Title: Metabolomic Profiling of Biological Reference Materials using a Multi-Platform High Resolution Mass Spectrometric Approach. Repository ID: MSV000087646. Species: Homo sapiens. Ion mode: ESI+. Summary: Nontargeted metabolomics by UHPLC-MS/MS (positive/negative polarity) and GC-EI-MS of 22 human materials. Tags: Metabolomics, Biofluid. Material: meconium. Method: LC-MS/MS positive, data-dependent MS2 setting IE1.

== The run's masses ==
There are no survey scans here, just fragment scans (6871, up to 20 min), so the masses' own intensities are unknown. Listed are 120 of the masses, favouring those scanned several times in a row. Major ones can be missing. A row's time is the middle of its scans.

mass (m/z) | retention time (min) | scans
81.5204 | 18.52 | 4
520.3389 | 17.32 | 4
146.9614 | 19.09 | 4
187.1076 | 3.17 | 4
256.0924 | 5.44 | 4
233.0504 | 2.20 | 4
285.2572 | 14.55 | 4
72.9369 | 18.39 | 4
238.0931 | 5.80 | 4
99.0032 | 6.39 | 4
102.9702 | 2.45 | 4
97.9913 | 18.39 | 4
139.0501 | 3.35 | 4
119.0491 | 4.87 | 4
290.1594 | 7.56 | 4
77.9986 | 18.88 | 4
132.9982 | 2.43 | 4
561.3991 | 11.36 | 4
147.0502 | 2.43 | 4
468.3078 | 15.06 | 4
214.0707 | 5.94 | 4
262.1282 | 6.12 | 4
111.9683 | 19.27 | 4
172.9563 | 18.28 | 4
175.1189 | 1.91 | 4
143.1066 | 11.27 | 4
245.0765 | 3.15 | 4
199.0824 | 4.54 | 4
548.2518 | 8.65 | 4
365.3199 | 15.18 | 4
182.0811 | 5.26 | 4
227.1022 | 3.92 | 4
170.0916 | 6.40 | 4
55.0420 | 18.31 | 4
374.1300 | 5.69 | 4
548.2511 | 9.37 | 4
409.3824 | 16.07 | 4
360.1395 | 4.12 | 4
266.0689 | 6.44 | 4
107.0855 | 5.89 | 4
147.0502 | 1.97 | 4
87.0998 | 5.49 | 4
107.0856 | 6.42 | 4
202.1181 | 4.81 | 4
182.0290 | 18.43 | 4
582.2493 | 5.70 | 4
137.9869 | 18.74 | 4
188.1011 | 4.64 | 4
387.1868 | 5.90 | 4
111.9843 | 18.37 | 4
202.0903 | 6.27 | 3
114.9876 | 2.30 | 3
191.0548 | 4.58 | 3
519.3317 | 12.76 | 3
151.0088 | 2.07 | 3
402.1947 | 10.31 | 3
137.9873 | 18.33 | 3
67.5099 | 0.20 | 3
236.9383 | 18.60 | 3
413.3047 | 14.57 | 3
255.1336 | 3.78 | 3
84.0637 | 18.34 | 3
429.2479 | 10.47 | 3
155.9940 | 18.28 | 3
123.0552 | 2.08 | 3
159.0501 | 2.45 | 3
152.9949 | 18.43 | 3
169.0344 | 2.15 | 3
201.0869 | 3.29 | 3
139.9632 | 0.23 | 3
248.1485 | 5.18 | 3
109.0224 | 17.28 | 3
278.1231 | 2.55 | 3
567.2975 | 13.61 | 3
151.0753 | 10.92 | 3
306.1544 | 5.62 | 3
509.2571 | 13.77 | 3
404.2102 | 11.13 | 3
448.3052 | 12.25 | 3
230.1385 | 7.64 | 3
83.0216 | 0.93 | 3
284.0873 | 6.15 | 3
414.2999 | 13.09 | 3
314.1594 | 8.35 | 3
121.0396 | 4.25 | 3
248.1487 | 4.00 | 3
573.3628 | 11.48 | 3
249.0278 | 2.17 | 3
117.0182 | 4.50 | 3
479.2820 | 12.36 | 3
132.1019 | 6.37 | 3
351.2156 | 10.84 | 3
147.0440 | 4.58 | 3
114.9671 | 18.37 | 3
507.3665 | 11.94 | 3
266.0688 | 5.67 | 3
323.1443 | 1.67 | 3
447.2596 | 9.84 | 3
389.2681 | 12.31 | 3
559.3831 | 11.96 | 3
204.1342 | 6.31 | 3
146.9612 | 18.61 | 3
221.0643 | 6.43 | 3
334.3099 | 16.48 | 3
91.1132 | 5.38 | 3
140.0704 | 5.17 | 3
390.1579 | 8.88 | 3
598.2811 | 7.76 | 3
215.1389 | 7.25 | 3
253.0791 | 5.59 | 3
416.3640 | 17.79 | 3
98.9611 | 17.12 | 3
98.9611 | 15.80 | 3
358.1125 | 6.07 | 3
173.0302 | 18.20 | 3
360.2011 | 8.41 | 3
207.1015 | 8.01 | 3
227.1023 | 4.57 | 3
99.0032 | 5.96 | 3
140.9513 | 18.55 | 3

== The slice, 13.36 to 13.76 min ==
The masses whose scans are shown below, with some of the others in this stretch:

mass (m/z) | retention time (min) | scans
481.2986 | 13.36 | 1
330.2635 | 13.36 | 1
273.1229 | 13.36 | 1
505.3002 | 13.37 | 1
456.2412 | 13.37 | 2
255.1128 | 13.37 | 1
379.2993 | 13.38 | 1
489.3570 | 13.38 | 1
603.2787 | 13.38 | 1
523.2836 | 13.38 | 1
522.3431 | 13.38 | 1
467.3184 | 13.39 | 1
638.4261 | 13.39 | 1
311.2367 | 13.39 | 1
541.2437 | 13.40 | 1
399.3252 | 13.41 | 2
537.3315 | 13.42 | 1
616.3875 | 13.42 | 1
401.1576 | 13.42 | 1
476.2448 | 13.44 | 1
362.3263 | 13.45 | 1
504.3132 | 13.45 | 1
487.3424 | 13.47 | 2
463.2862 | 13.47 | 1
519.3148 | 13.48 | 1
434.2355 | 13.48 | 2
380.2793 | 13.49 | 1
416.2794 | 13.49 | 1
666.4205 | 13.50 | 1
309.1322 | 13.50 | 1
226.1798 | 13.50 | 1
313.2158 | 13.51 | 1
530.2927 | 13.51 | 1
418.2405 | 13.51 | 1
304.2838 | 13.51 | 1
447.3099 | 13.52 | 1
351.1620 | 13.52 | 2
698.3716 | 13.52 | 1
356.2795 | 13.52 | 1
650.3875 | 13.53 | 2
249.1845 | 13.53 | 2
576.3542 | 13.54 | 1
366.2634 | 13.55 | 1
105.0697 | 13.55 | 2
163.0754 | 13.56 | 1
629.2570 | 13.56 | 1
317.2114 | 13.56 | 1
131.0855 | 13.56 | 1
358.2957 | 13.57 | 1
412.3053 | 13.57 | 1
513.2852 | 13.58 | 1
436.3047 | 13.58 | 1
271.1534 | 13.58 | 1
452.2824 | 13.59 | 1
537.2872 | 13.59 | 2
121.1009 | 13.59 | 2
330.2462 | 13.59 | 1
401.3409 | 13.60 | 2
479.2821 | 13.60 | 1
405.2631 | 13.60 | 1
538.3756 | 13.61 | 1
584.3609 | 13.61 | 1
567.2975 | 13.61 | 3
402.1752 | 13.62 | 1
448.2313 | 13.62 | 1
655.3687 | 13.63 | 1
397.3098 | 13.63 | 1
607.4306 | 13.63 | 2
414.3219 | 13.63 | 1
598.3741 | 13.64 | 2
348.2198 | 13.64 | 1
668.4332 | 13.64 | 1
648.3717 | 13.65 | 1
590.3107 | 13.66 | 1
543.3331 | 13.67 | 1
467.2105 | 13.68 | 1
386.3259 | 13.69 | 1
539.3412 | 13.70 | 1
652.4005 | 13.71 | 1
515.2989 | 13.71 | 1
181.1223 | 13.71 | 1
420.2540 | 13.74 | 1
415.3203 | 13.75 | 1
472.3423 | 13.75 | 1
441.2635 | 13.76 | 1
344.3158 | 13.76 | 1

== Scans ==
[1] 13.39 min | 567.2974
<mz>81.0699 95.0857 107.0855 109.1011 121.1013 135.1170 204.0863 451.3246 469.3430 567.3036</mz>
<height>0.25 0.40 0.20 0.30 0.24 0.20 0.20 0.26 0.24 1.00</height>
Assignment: Low-mass fragments fit 135.1170 C10H15+, 121.1013 C9H13+, 109.1011 C8H13+, 107.0855 C8H11+, 95.0857 C7H11+, 81.0699 C6H9+. Formula: undetermined. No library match.

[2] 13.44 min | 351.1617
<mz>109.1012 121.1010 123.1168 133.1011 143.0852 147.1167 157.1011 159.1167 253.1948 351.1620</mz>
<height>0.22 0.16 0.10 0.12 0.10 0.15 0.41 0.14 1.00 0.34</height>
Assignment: Best ion formula, uncertain: C19H27O4S+.
Annotated peaks:
351.1620 = precursor
253.1948 = C19H25+ loss of H2O4S
159.1167 = C12H15+ loss of C7H12O4S
157.1011 = C12H13+ loss of C7H14O4S
147.1167 = C11H15+
143.0852 = C11H11+
133.1011 = C10H13+
123.1168 = C9H15+
121.1010 = C9H13+
109.1012 = C8H13+

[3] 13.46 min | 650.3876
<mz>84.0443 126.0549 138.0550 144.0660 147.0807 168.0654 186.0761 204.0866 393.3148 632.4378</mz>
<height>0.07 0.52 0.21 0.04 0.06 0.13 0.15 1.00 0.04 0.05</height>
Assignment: Ion formula C35H56NO10+; adduct and structure open.
Annotated peaks:
393.3148 = C28H41O+
204.0866 = C8H14NO5+
186.0761 = C8H12NO4+
168.0654 = C8H10NO3+
147.0807 = C10H11O+
144.0660 = C6H10NO3+
138.0550 = C7H8NO2+
126.0549 = C6H8NO2+
84.0443 = C4H6NO+

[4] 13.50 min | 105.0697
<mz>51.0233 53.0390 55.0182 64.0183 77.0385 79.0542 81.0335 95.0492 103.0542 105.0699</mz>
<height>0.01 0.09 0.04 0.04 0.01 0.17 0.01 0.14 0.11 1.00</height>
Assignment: Ion formula C8H9+; adduct and structure open.

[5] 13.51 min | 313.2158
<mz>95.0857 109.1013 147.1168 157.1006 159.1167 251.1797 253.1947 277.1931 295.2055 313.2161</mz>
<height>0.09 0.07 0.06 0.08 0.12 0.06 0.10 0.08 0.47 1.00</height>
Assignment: Ion formula C21H29O2+; adduct and structure open.
Annotated peaks:
313.2161 = precursor
295.2055 = C21H27O+ loss of H2O
253.1947 = C19H25+ loss of C2H4O2
251.1797 = C19H23+ loss of C2H6O2
159.1167 = C12H15+ loss of C9H14O2
157.1006 = C12H13+ loss of C9H16O2
147.1168 = C11H15+ loss of C10H14O2
109.1013 = C8H13+
95.0857 = C7H11+
Structure candidates for C21H30O3 [M+H-H2O]+, most likely first:
16,17-Epoxypregnenolone, CC(=O)C12OC1CC1C3CC=C4CC(O)CCC4(C)C3CCC12C, p=0.04
CC(=O)C1=CCC2(O)C3CC=C4CC(O)CCC4(C)C3CCC12C, p=0.03
tupipregnenolone, CC(=O)C1=CCC2C3CC=C4CC(O)CC(O)C4(C)C3CCC12C, p=0.03
CC(=O)C12CC3C4CC=C5CC(O)CCC5(C)C4CCC3(C)C1O2, p=0.03
not listed, p=0.87

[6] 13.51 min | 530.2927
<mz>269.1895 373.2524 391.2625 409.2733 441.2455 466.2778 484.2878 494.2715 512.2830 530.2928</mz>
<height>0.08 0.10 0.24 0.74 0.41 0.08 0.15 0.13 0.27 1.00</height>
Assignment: Best ion formula, uncertain: C30H44NO5S+.
Annotated peaks:
530.2928 = precursor
512.2830 = C30H42NO4S+ loss of H2O
494.2715 = C30H40NO3S+ loss of 2 H2O
484.2878 = C29H42NO3S+ loss of CH2O2
466.2778 = C29H40NO2S+ loss of CH2O2 + H2O
441.2455 = C27H37O3S+ loss of C3H7NO2
409.2733 = C27H37O3+ loss of C3H7NO2S
391.2625 = C27H35O2+ loss of C3H9NO3S
373.2524 = C27H33O+
269.1895 = C19H25O+

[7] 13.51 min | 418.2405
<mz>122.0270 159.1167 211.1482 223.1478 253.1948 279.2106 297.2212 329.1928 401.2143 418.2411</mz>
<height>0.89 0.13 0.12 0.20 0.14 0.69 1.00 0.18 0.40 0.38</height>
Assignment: Ion formula C24H36NO3S+; adduct and structure open.
Annotated peaks:
418.2411 = precursor
401.2143 = C24H33O3S+ loss of NH3
329.1928 = C21H29OS+ loss of C3H7NO2
297.2212 = C21H29O+ loss of C3H7NO2S
279.2106 = C21H27+ loss of C3H9NO3S
253.1948 = C19H25+ loss of C5H11NO3S
223.1478 = C17H19+ loss of C7H17NO3S
211.1482 = C16H19+
159.1167 = C12H15+
122.0270 = C3H8NO2S+

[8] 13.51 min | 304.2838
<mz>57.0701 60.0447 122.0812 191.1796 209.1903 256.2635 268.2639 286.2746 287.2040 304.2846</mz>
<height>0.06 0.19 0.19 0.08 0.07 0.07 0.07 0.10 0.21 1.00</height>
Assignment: Losses from the precursor: H2O to 286.2746, 2 H2O to 268.2639. Low-mass fragments fit 122.0812 C4H12NO3+, 60.0447 C2H6NO+, 57.0701 C4H9+. Formula: undetermined. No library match.

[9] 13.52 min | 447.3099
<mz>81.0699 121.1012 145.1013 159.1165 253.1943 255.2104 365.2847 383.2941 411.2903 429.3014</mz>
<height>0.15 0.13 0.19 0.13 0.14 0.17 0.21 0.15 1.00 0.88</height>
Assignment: Ion formula C27H43O5+; adduct and structure open. Class: Steroids and steroid derivatives.
Annotated peaks:
429.3014 = C27H41O4+ loss of H2O
411.2903 = C27H39O3+ loss of 2 H2O
383.2941 = C26H39O2+ loss of CH2O2 + H2O
365.2847 = C26H37O+
255.2104 = C19H27+ loss of C8H16O5
253.1943 = C19H25+ loss of C8H18O5
159.1165 = C12H15+
145.1013 = C11H13+
121.1012 = C9H13+
81.0699 = C6H9+

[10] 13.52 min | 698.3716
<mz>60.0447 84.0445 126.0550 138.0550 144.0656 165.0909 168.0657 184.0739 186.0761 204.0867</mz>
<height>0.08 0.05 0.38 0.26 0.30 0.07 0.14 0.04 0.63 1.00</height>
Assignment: Low-mass fragments fit 168.0657 C8H10NO3+, 144.0656 C6H10NO3+, 138.0550 C7H8NO2+, 126.0550 C6H8NO2+, 60.0447 C2H6NO+. Candidate ion formulas, none certain: C33H57NNaO13+ 0.18. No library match.

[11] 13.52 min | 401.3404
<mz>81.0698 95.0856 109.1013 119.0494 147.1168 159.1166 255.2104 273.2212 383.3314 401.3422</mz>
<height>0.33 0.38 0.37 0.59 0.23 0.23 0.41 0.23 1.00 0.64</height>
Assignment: Low-mass fragments fit 159.1166 C12H15+, 147.1168 C11H15+, 109.1013 C8H13+, 95.0856 C7H11+, 81.0698 C6H9+. Formula: undetermined. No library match.

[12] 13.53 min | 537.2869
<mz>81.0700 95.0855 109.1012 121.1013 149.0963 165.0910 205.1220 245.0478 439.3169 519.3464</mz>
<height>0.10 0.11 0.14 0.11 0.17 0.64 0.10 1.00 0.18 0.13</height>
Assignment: Low-mass fragments fit 149.0963 C10H13O+, 121.1013 C9H13+, 109.1012 C8H13+, 95.0855 C7H11+, 81.0700 C6H9+. Formula: undetermined. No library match.

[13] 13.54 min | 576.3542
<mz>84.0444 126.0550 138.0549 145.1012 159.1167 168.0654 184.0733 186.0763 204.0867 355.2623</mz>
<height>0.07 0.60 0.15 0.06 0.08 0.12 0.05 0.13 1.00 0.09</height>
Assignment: Low-mass fragments fit 168.0654 C8H10NO3+, 159.1167 C12H15+, 145.1012 C11H13+, 138.0549 C7H8NO2+, 126.0550 C6H8NO2+, 84.0444 C4H6NO+. Candidate ion formulas, none certain: C32H50NO8+ 0.27. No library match.

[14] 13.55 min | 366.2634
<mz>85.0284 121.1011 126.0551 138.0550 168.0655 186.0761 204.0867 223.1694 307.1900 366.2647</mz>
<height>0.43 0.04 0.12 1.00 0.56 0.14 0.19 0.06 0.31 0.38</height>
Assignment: [M+H]+ of CAR 14:3, C21H35NO4 (rule-based lipid annotation).
Annotated peaks:
366.2647 = precursor
307.1900 = C18H27O4+ loss of C3H9N
223.1694 = C14H23O2+ loss of C7H13NO2
186.0761 = C8H12NO4+ loss of C13H24
168.0655 = C8H10NO3+ loss of C13H26O
138.0550 = C7H8NO2+
126.0551 = C6H8NO2+
121.1011 = C9H13+
85.0284 = C4H5O2+

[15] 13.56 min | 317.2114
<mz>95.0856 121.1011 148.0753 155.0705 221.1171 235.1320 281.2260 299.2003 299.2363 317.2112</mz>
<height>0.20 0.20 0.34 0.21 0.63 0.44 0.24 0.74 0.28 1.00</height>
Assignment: Precursor ion composition C20H29O3+; no structure assigned.
Annotated peaks:
317.2112 = precursor
299.2003 = C20H27O2+ loss of H2O
235.1320 = C14H19O3+ loss of C6H10
221.1171 = C13H17O3+ loss of C7H12
155.0705 = C8H11O3+ loss of C12H18
121.1011 = C9H13+ loss of C11H16O3
95.0856 = C7H11+

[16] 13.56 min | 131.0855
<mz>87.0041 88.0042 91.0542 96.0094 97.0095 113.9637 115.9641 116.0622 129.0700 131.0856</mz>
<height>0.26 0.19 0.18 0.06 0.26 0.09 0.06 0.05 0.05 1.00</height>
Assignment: Best ion formula, uncertain: C10H11+.

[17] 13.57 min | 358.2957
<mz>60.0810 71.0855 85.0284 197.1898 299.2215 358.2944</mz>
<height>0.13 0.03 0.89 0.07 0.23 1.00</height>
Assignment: Lipid: CAR 13:0 (C20H39NO4, [M+H]+).
Annotated peaks:
358.2944 = precursor
299.2215 = C17H31O4+ loss of C3H9N
197.1898 = C13H25O+ loss of C7H15NO3
85.0284 = C4H5O2+
60.0810 = C3H10N+

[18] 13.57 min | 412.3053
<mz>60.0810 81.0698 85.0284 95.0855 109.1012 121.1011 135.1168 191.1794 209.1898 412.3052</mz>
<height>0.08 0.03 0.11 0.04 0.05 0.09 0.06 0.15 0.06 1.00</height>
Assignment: Level 3: CAR 16:2;O | C23H41NO5 | [M+H]+.
Annotated peaks:
412.3052 = precursor
209.1898 = C14H25O+
191.1794 = C14H23+
135.1168 = C10H15+
121.1011 = C9H13+
109.1012 = C8H13+
95.0855 = C7H11+
85.0284 = C4H5O2+
81.0698 = C6H9+
60.0810 = C3H10N+

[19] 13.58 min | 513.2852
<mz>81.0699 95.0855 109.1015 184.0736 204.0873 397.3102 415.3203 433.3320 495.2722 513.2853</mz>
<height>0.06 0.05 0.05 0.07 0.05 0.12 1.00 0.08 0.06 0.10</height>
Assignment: Low-mass fragments fit 81.0699 C6H9+. Formula: undetermined. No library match. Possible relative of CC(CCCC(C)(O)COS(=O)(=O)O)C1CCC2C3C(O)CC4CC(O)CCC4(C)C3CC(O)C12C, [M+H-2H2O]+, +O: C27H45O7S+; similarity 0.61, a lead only.

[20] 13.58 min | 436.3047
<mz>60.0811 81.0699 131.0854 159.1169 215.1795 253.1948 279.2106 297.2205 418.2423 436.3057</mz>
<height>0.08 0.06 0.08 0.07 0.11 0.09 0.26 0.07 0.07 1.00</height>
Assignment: Tentatively the lipid CAR 16:1;O (C23H43NO5, [M+Na]+). This ion alone may not settle the call.
Annotated peaks:
436.3057 = precursor
297.2205 = C21H29O+
279.2106 = C21H27+
215.1795 = C16H23+
159.1169 = C12H15+
131.0854 = C10H11+
81.0699 = C6H9+
60.0811 = C3H10N+

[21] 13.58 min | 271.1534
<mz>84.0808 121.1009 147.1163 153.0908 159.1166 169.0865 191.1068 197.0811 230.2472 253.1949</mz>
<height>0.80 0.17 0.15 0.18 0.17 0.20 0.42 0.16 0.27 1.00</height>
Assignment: Low-mass fragments fit 169.0865 C9H13O3+, 147.1163 C11H15+, 121.1009 C9H13+, 84.0808 C5H10N+. Commonly read as 84.0808 (lysine or pipecolate immonium), though other structures fit. Formula: undetermined. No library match.

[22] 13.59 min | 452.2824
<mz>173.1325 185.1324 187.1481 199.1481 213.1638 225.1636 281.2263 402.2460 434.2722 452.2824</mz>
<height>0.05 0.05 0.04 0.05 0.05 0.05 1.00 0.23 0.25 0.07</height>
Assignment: Ion formula C25H42NO4S+; adduct and structure open.
Annotated peaks:
452.2824 = precursor
434.2722 = C25H40NO3S+ loss of H2O
402.2460 = C24H36NO2S+
281.2263 = C21H29+
225.1636 = C17H21+
213.1638 = C16H21+
199.1481 = C15H19+
185.1324 = C14H17+
173.1325 = C13H17+

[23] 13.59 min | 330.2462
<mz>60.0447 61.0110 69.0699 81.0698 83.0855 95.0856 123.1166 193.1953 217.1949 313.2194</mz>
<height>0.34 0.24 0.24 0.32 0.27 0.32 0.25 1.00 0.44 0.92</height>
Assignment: Best ion formula, uncertain: C18H36NO2S+.
Annotated peaks:
313.2194 = C18H33O2S+ loss of NH3
217.1949 = C16H25+
193.1953 = C14H25+ loss of C4H11NO2S
123.1166 = C9H15+
95.0856 = C7H11+
83.0855 = C6H11+
81.0698 = C6H9+
69.0699 = C5H9+
61.0110 = C2H5S+
60.0447 = C2H6NO+

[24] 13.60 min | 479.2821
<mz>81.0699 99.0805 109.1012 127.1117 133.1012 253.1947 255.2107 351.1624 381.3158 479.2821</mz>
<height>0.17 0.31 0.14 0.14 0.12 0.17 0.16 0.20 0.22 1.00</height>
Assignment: Best ion formula, uncertain: C27H43O5S+.
Annotated peaks:
479.2821 = precursor
381.3158 = C27H41O+ loss of H2O4S
351.1624 = C19H27O4S+ loss of C8H16O
255.2107 = C19H27+
253.1947 = C19H25+
133.1012 = C10H13+
127.1117 = C8H15O+
109.1012 = C8H13+
99.0805 = C6H11O+
81.0699 = C6H9+

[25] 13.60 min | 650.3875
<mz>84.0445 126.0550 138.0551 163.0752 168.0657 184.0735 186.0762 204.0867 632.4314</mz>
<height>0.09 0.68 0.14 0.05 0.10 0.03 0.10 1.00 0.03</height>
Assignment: Ion formula C35H56NO10+; adduct and structure open.
Annotated peaks:
204.0867 = C8H14NO5+
186.0762 = C8H12NO4+
168.0657 = C8H10NO3+
163.0752 = C10H11O2+
138.0551 = C7H8NO2+
126.0550 = C6H8NO2+
84.0445 = C4H6NO+

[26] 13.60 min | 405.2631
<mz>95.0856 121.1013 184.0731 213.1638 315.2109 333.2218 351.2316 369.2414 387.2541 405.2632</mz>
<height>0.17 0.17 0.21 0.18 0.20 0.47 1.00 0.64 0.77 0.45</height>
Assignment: C24H37O5+; most likely C24H36O5 as [M+H]+. No structure assigned. Class: Steroids and steroid derivatives.
Annotated peaks:
405.2632 = precursor
387.2541 = C24H35O4+ loss of H2O
369.2414 = C24H33O3+ loss of 2 H2O
351.2316 = C24H31O2+ loss of 3 H2O
333.2218 = C24H29O+
315.2109 = C24H27+
213.1638 = C16H21+ loss of C8H16O5
121.1013 = C9H13+
95.0856 = C7H11+
Structure candidates for C24H36O5 [M+H]+, most likely first:
12alpha-hydroxy-3,7-diketocholanic acid, CC(CCC(=O)O)C1CCC2C3C(=O)CC4CC(=O)CCC4(C)C3CC(O)C12C, p=0.15
3alpha,12alpha-Dihydroxy-6-oxo-5beta-chol-7-en-24-oic Acid, CC(CCC(=O)O)C1CCC2C3=CC(=O)C4CC(O)CCC4(C)C3CC(O)C21C, p=0.09
6,7-diketolithocholic acid, CC(CCC(=O)O)C1CCC2C3C(=O)C(=O)C4CC(O)CCC4(C)C3CCC12C, p=0.04
3alpha-Hydroxy-1,7-dioxo-5beta-cholan-24-oic Acid, CC(CCC(=O)O)C1CCC2C3C(=O)CC4CC(O)CC(=O)C4(C)C3CCC12C, p=0.04
2beta,3beta-Dihydroxy-6-oxo-5alpha-chol-7-en-24-oic acid, CC(CCC(=O)O)C1CCC2C3=CC(=O)C4CC(O)C(O)CC4(C)C3CCC21C, p=0.03
not listed, p=0.65

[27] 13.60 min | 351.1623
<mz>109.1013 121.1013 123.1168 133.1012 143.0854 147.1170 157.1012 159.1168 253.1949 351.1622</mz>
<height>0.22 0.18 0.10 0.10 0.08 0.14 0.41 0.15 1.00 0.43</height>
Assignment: Best ion formula, uncertain: C19H27O4S+.
Annotated peaks:
351.1622 = precursor
253.1949 = C19H25+ loss of H2O4S
159.1168 = C12H15+ loss of C7H12O4S
157.1012 = C12H13+ loss of C7H14O4S
147.1170 = C11H15+
143.0854 = C11H11+
133.1012 = C10H13+
123.1168 = C9H15+
121.1013 = C9H13+
109.1013 = C8H13+

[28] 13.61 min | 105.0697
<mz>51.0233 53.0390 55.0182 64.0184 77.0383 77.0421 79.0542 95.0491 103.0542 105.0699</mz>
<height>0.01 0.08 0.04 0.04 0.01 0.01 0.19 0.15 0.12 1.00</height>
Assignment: Ion formula C8H9+; adduct and structure open. Possibly formed in the source.

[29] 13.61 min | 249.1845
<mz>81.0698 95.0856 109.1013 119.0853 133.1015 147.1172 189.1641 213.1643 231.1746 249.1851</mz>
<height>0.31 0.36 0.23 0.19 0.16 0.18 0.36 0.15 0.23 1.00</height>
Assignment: Ion formula C16H25O2+; adduct and structure open.
Annotated peaks:
249.1851 = precursor
231.1746 = C16H23O+ loss of H2O
213.1643 = C16H21+ loss of 2 H2O
189.1641 = C14H21+ loss of C2H4O2
147.1172 = C11H15+ loss of C5H10O2
133.1015 = C10H13+ loss of C6H12O2
119.0853 = C9H11+ loss of C7H14O2
109.1013 = C8H13+ loss of C8H12O2
95.0856 = C7H11+ loss of C9H14O2
81.0698 = C6H9+ loss of C10H16O2

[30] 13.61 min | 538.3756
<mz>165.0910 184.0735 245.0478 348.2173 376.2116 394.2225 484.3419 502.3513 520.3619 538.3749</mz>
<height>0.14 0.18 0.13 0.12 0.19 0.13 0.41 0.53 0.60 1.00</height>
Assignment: Formula: undetermined. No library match.

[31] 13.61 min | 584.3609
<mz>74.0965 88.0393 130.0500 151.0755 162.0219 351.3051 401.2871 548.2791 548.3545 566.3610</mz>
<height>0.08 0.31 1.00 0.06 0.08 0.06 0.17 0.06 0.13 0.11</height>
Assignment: Candidate ion formulas, none certain: C31H54NO7S+ 0.70. If right, neutral C31H53NO7S, [M+H]+. Assuming C31H54NO7S+: fragments: 401.2871 C26H41OS+, 351.3051 C26H39+, 162.0219 C5H8NO3S+, 151.0755 C9H11O2+, 130.0500 C5H8NO3+, 88.0393 C3H6NO2+, 74.0965 C4H12N+. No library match.

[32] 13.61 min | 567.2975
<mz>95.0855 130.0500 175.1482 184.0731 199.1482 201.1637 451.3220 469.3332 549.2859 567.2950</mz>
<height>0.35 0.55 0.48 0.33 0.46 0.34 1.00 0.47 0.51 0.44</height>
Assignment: Losses from the precursor: H2O to 549.2859. Low-mass fragments fit 130.0500 C5H8NO3+, 95.0855 C7H11+. Candidate ion formulas, none certain: C33H44ClN2O4+ 0.16. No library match.

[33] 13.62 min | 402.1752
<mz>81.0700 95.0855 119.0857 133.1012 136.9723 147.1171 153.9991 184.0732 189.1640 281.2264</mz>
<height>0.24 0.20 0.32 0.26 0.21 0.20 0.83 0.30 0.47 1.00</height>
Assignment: Low-mass fragments fit 147.1171 C11H15+, 133.1012 C10H13+, 119.0857 C9H11+, 95.0855 C7H11+, 81.0700 C6H9+. Formula: undetermined. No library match.

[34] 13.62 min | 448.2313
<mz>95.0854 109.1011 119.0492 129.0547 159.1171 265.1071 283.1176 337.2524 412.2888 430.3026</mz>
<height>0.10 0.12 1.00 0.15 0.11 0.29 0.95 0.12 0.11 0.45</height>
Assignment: Low-mass fragments fit 159.1171 C12H15+, 129.0547 C6H9O3+, 109.1011 C8H13+, 95.0854 C7H11+. Formula: undetermined. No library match.

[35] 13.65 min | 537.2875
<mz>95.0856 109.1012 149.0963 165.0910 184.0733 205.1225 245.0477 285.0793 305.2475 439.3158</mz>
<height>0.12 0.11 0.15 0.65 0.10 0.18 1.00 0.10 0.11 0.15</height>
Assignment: Low-mass fragments fit 149.0963 C10H13O+, 109.1012 C8H13+, 95.0856 C7H11+. Candidate ion formulas, none certain: C29H45O7S+ 0.37. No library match.

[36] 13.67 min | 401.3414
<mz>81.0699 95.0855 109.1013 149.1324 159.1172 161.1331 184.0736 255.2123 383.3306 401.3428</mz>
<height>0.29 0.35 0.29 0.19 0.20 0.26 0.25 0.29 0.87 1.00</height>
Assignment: Likely 5beta-cholestane-3alpha,7alpha,12alpha,26-tetrol, CC(CO)CCCC(C)C1CCC2C3C(O)CC4CC(O)CCC4(C)C3CC(O)C12C or a close isomer (C27H48O4, [M+H-2H2O]+).
Annotated peaks:
401.3428 = precursor
383.3306 = C27H43O+ loss of H2O
161.1331 = C12H17+
159.1172 = C12H15+
149.1324 = C11H17+
109.1013 = C8H13+
95.0855 = C7H11+
81.0699 = C6H9+
Structure candidates for C27H48O4 [M+H-2H2O]+, most likely first:
5beta-cholestane-3alpha,7alpha,12alpha,26-tetrol, CC(CO)CCCC(C)C1CCC2C3C(O)CC4CC(O)CCC4(C)C3CC(O)C12C, p=0.24
not listed, p=0.76

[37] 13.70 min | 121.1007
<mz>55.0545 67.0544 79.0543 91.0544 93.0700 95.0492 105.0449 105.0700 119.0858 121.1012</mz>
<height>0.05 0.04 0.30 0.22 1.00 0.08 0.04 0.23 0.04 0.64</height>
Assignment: Ion formula C9H13+; adduct and structure open.
Annotated peaks:
121.1012 = precursor
105.0700 = C8H9+ loss of CH4
93.0700 = C7H9+ loss of C2H4
91.0544 = C7H7+ loss of C2H6
79.0543 = C6H7+ loss of C3H6
67.0544 = C5H7+ loss of C4H6
55.0545 = C4H7+ loss of C5H6

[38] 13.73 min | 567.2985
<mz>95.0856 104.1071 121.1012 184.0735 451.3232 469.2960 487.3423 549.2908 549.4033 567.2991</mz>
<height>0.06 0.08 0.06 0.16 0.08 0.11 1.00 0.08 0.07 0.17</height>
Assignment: C30H47O8S+; most likely C30H46O8S as [M+H]+. No structure assigned.
Annotated peaks:
567.2991 = precursor
487.3423 = C30H47O5+ loss of SO3
469.2960 = C29H41O5+
451.3232 = C27H47O3S+ loss of C3O5
121.1012 = C9H13+
95.0856 = C7H11+
Structure candidates for C30H46O8S [M+H]+, most likely first:
CC1(C(=O)O)CCC2(C)C(O)CC3(C)C(=CC(=O)C4C5(C)CCC(OS(=O)(=O)O)C(C)(C)C5CCC43C)C2C1, p=0.21
CC1(C(=O)O)CC(O)C2(C)CCC3(C)C(=CC(=O)C4C5(C)CCC(OS(=O)(=O)O)C(C)(C)C5CCC43C)C2C1, p=0.16
not listed, p=0.63

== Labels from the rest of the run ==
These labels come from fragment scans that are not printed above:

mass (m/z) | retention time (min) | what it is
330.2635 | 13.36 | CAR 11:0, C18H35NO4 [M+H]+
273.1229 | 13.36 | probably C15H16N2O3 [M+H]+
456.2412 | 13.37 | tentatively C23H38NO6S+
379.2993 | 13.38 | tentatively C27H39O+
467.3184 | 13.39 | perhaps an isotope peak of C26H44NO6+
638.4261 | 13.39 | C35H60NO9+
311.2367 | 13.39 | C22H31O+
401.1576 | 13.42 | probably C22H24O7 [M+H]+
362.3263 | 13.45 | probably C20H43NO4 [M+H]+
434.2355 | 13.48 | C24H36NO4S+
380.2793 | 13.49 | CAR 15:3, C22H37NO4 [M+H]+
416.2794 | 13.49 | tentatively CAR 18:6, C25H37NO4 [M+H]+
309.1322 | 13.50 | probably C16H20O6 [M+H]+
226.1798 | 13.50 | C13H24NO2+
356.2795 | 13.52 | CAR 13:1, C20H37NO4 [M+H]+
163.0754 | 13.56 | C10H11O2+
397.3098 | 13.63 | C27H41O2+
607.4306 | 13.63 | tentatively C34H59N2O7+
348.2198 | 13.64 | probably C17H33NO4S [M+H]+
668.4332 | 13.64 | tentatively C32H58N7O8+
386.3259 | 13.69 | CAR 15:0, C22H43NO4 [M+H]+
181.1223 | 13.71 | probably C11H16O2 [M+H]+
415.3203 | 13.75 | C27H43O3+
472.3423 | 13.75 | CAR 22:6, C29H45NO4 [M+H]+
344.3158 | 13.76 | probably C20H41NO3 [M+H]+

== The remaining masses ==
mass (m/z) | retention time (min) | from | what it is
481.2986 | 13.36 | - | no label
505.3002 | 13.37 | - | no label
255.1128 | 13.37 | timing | probably [M+H-H2O]+ of the molecule that gives 273.1229 (C15H16N2O3)
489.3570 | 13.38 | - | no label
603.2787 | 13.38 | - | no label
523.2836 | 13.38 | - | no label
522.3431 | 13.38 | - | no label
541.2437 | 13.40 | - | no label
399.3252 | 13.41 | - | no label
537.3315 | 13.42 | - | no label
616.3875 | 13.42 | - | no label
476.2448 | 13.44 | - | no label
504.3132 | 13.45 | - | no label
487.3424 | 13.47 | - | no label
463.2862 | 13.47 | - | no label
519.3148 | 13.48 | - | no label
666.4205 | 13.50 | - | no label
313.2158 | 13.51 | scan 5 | C21H29O2+
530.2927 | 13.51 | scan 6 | tentatively C30H44NO5S+
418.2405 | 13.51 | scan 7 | C24H36NO3S+
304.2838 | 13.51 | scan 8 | no label
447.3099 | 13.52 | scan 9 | C27H43O5+
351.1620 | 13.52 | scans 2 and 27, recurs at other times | tentatively C19H27O4S+ (perhaps background, or a peak's tail)
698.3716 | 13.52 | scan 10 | no label
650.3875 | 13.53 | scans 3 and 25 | C35H56NO10+
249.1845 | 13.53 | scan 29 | C16H25O2+
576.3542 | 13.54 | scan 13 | no label
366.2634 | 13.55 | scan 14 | CAR 14:3, C21H35NO4 [M+H]+
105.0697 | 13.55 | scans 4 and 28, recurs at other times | probably C8H9+ (perhaps background, or a peak's tail)
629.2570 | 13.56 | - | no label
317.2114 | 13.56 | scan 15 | C20H29O3+
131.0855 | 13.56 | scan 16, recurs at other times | tentatively C10H11+ (perhaps background, or a peak's tail)
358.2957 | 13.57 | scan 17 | CAR 13:0, C20H39NO4 [M+H]+
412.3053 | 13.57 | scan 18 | CAR 16:2;O, C23H41NO5 [M+H]+
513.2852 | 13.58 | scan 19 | no label
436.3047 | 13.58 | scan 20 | tentatively CAR 16:1;O, C23H43NO5 [M+Na]+
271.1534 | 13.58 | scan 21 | no label
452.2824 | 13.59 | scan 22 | C25H42NO4S+
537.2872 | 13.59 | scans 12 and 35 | no label
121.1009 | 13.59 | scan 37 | C9H13+
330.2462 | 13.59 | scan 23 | tentatively C18H36NO2S+
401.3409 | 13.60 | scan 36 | likely 5beta-cholestane-3alpha,7alpha,12alpha,26-tetrol or an isomer, C27H48O4 [M+H-2H2O]+
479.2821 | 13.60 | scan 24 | tentatively C27H43O5S+
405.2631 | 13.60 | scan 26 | probably C24H36O5 [M+H]+
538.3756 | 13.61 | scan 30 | no label
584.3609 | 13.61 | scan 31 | no label
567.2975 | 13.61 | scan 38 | probably C30H46O8S [M+H]+
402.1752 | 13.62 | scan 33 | no label
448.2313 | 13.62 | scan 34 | no label
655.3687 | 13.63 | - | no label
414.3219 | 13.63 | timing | probably [M+H]+ of the molecule that gives 436.3047 (tentatively CAR 16:1;O)
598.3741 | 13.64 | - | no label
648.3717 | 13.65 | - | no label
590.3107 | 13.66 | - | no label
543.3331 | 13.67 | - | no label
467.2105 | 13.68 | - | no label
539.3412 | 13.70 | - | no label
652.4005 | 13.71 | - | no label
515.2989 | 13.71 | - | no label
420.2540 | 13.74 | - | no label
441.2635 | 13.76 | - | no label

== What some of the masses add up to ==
- At 13.36 min, 2 masses probably come from one molecule, C15H16N2O3: 273.1229 [M+H]+ and 255.1128 [M+H-H2O]+.
- At 13.58 min, 2 masses probably come from one molecule, tentatively CAR 16:1;O (C23H43NO5): 436.3047 [M+Na]+ and 414.3219 [M+H]+.